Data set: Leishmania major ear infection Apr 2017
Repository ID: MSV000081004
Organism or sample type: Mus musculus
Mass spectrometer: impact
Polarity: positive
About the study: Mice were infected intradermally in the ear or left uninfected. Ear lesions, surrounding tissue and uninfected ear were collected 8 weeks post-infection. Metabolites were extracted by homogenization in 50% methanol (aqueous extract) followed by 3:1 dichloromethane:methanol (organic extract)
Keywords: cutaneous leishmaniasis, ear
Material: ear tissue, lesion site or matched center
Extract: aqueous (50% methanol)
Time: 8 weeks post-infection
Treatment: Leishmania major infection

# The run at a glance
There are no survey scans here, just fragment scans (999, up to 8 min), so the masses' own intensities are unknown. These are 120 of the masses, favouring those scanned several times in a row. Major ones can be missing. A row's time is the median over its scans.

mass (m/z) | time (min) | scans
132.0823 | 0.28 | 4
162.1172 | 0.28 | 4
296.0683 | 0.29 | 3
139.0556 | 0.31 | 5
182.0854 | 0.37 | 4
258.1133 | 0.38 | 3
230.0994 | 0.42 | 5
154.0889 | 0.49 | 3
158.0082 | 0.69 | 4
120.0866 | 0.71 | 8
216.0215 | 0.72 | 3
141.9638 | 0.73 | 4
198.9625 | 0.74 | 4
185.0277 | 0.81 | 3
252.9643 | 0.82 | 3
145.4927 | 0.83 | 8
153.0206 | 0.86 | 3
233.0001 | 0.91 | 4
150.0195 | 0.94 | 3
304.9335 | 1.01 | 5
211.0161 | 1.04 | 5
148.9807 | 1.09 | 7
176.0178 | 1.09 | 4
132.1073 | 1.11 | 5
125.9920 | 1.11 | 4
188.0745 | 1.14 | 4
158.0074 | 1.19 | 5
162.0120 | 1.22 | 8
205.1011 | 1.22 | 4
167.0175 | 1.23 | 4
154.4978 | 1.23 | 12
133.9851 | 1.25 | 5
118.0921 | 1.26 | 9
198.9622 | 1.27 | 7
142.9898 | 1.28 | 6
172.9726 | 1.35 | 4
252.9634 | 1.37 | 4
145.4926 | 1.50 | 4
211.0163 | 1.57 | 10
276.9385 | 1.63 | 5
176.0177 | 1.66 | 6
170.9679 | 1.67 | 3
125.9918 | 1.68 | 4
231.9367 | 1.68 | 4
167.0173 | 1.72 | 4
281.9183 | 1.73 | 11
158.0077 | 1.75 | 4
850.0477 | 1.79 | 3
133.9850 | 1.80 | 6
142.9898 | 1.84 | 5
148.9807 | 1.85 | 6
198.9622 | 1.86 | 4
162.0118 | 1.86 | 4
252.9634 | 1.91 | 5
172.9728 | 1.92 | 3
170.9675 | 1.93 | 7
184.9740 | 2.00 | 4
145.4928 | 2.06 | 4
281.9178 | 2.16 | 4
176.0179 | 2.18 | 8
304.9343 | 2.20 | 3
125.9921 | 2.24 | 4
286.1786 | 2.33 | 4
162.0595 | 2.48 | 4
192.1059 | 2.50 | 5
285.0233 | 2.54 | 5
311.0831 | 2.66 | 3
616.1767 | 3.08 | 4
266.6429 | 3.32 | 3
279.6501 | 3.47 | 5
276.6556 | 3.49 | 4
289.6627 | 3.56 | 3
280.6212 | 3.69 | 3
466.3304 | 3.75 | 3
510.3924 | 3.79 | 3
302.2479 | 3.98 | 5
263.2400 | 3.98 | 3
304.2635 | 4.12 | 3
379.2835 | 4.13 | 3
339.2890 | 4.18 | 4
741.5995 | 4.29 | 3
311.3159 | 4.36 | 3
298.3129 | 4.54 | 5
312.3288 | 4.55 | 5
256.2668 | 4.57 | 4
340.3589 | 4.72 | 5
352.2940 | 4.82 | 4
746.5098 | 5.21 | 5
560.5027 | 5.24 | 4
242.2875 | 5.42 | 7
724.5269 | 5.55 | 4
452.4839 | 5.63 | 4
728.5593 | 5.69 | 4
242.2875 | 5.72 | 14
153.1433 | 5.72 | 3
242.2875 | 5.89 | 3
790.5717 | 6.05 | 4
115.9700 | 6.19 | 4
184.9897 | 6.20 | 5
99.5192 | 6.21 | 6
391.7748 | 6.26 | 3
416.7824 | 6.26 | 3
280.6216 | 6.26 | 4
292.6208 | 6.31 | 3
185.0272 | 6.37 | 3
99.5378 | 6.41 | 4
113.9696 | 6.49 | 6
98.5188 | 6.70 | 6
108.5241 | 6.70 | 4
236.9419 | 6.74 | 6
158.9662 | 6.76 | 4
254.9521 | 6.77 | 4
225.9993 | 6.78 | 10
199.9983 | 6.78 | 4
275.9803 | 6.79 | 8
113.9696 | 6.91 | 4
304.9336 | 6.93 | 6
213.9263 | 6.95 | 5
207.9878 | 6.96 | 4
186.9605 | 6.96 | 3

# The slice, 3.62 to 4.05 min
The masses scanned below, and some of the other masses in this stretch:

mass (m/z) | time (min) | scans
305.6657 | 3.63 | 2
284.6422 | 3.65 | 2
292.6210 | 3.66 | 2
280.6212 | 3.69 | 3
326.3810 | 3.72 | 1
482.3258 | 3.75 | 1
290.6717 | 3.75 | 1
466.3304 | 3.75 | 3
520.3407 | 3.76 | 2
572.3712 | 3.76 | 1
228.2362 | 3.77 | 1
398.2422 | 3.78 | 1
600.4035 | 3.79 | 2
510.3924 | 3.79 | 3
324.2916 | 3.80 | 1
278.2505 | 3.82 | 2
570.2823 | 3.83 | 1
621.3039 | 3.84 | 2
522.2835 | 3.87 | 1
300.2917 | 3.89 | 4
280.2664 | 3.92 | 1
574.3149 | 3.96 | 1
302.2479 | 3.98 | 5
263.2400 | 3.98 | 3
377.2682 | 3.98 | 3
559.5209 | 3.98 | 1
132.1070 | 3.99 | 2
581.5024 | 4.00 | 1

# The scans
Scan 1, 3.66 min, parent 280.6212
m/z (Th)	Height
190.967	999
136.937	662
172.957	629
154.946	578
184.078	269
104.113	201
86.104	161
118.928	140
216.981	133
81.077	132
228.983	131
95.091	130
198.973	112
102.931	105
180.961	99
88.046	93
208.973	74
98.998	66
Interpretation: Reads as inorganic or metal-containing ion. Confidence 0.80.

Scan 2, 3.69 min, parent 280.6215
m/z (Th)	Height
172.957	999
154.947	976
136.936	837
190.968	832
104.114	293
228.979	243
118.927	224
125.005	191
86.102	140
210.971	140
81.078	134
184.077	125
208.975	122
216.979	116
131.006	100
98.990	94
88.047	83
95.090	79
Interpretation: Reads as inorganic or metal-containing ion. Confidence 0.80.

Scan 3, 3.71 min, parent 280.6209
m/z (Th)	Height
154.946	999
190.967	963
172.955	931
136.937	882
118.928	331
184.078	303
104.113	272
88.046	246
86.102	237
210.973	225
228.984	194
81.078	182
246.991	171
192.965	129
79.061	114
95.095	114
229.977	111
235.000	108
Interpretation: Reads as inorganic or metal-containing ion. Confidence 0.80.

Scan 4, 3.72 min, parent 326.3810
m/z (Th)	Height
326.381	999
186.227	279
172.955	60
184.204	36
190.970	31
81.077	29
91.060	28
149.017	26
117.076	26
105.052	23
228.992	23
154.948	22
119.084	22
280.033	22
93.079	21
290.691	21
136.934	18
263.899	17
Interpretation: Best ion formula, uncertain: C22H48N+. This scan alone may not settle the call.

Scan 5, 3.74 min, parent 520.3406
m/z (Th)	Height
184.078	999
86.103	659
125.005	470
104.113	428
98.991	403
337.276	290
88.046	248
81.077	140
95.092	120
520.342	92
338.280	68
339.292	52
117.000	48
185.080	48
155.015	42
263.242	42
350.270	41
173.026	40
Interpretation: Tentatively the lipid LPC 18:2 (C26H50NO7P, [M+H]+). Some main peaks are unassigned, so the spectrum may be mixed.

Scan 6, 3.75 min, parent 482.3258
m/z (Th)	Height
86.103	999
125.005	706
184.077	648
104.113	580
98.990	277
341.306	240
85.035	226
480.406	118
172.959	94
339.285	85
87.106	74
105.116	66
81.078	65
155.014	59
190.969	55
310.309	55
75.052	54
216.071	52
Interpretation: Best ion formula, uncertain: C23H49NO7P+. Another ion of the same compound would help confirm this. Some main peaks are unassigned, so the spectrum may be mixed.

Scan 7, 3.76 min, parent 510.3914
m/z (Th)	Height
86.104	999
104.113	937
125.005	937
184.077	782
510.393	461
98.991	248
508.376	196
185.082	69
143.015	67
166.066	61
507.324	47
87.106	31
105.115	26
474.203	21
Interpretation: Composition C26H57NO6P+; not identified further. Some main peaks are unassigned, so the spectrum may be mixed.

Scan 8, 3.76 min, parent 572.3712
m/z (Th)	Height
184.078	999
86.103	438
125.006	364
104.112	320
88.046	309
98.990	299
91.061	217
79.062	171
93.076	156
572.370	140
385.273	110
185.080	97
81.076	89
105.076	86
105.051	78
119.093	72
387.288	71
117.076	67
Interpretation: Likely formula C30H54NO7P ([M+H]+, ion C30H55NO7P+). Some main peaks are unassigned, so the spectrum may be mixed.

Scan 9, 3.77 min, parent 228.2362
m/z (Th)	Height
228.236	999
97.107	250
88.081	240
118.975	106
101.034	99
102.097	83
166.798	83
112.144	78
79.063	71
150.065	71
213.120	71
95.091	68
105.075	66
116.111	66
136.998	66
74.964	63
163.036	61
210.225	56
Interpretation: Precursor loses H2O to 210.225. Formula: undetermined. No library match.

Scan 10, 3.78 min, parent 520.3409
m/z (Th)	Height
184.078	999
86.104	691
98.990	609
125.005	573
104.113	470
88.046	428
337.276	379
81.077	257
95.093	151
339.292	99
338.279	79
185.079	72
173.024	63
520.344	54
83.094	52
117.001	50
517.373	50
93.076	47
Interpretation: Tentatively the lipid LPC 18:2 (C26H50NO7P, [M+H]+). Some main peaks are unassigned, so the spectrum may be mixed.

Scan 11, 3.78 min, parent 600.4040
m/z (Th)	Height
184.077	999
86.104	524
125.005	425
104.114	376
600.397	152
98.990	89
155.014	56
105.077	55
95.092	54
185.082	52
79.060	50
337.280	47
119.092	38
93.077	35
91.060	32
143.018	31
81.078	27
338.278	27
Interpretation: Likely formula C32H58NO7P ([M+H]+, ion C32H59NO7P+). Some main peaks are unassigned, so the spectrum may be mixed.

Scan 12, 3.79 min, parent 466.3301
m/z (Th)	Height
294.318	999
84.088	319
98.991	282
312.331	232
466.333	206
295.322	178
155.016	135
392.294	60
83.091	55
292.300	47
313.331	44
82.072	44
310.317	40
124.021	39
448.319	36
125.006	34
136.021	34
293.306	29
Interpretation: Composition C23H49NO6P+; not identified further. This scan alone may not settle the call.

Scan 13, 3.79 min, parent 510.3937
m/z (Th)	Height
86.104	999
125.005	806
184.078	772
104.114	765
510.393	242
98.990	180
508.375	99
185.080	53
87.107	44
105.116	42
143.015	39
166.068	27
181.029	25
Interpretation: Composition C26H57NO6P+; not identified further. Some main peaks are unassigned, so the spectrum may be mixed.

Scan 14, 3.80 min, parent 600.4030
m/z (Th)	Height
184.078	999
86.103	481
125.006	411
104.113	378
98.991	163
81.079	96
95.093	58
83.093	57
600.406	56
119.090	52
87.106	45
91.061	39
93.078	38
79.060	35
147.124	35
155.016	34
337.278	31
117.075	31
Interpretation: Composition C32H59NO7P+; not identified further. This scan alone may not settle the call. Some main peaks are unassigned, so the spectrum may be mixed.

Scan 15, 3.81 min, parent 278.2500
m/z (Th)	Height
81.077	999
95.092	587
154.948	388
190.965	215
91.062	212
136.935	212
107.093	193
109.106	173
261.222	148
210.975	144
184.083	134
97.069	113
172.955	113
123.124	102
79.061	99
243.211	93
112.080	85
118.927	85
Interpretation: Best ion formula, uncertain: C18H32NO+. This scan alone may not settle the call. Some main peaks are unassigned, so the spectrum may be mixed.

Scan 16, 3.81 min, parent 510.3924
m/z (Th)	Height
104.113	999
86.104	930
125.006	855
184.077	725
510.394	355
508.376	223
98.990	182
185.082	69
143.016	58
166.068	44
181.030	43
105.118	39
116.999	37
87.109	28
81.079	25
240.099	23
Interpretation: Composition C26H57NO6P+; not identified further. Some main peaks are unassigned, so the spectrum may be mixed.

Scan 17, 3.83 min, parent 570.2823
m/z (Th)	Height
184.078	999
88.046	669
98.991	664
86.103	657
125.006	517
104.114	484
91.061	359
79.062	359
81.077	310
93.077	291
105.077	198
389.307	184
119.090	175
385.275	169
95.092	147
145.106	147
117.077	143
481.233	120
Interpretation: Tentatively the lipid LPS 22:6 (C28H44NO9P, [M+H]+). Some main peaks are unassigned, so the spectrum may be mixed.

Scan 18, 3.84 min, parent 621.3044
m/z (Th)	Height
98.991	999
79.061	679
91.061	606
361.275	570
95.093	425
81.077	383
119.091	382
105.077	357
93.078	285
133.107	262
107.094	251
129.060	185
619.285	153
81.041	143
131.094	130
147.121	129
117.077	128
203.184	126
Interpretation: Best ion formula, uncertain: C29H50O12P+. This spectrum alone may not be enough to confirm it. Some main peaks are unassigned, so the spectrum may be mixed.

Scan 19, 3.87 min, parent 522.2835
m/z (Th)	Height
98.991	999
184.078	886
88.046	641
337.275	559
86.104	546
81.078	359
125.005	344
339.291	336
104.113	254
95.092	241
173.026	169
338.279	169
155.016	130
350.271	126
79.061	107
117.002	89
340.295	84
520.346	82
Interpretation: Best ion formula, uncertain: C24H45NO9P+. Some main peaks are unassigned, so the spectrum may be mixed.

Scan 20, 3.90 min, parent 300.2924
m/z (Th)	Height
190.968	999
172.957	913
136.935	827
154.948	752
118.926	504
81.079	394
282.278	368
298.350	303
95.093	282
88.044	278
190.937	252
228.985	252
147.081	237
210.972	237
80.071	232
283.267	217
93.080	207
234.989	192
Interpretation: Precursor loses NH3 to 283.267. Formula: undetermined. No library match.

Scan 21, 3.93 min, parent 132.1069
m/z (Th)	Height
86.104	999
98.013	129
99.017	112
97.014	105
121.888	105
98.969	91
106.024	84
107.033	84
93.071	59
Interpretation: Formula: undetermined. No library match.

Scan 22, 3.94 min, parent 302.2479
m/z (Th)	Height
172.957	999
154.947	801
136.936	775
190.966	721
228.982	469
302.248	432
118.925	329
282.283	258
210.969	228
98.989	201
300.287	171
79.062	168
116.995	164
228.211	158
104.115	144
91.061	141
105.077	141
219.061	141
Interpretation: Best ion formula, uncertain: C20H32NO+. This scan alone may not settle the call. Some main peaks are unassigned, so the spectrum may be mixed.

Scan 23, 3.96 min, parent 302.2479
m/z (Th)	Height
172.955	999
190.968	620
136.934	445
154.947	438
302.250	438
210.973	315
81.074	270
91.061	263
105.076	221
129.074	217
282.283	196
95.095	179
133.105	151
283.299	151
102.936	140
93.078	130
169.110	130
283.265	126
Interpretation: Best ion formula, uncertain: C20H32NO+. This scan alone may not settle the call. Some main peaks are unassigned, so the spectrum may be mixed.

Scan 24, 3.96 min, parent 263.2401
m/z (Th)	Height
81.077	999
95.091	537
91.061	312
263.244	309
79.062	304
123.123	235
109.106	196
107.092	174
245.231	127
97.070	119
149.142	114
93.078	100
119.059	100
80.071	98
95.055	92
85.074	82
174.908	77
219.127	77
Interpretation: Precursor loses H2O to 245.231. Formula: undetermined. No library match.

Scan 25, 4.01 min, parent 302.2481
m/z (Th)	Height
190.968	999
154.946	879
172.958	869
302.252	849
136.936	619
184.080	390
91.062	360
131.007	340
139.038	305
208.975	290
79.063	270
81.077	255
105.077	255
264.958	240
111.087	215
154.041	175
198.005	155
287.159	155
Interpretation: Best ion formula, uncertain: C20H32NO+. This scan alone may not settle the call. Some main peaks are unassigned, so the spectrum may be mixed.

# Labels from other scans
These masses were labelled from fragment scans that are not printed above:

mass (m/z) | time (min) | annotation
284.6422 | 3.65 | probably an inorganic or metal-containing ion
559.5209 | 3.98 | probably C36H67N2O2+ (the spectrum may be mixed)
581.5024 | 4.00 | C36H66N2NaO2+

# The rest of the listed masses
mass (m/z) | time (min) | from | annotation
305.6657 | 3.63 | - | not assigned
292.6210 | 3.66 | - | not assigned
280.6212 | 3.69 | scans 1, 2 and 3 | probably an inorganic or metal-containing ion
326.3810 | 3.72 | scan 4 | tentatively C22H48N+
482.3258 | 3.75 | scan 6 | tentatively C23H49NO7P+ (the spectrum may be mixed)
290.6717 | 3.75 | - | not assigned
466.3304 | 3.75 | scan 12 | probably C23H49NO6P+
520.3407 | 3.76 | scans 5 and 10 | tentatively LPC 18:2, C26H50NO7P [M+H]+ (the spectrum may be mixed)
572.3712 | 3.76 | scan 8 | probably C30H54NO7P [M+H]+ (the spectrum may be mixed)
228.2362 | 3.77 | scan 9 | not assigned
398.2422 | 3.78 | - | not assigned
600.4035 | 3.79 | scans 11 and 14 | probably C32H58NO7P [M+H]+ (the spectrum may be mixed)
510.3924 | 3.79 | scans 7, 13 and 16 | probably C26H57NO6P+ (the spectrum may be mixed)
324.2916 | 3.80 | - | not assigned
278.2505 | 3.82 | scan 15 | tentatively C18H32NO+ (the spectrum may be mixed)
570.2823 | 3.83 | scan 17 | tentatively LPS 22:6, C28H44NO9P [M+H]+ (the spectrum may be mixed)
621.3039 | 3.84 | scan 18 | tentatively C29H50O12P+ (the spectrum may be mixed)
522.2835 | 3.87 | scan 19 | tentatively C24H45NO9P+ (the spectrum may be mixed)
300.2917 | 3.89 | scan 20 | not assigned
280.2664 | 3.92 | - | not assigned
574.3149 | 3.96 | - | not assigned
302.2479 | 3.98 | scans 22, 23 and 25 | tentatively C20H32NO+ (the spectrum may be mixed)
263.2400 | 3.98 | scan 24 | not assigned
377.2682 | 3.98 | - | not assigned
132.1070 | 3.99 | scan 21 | not assigned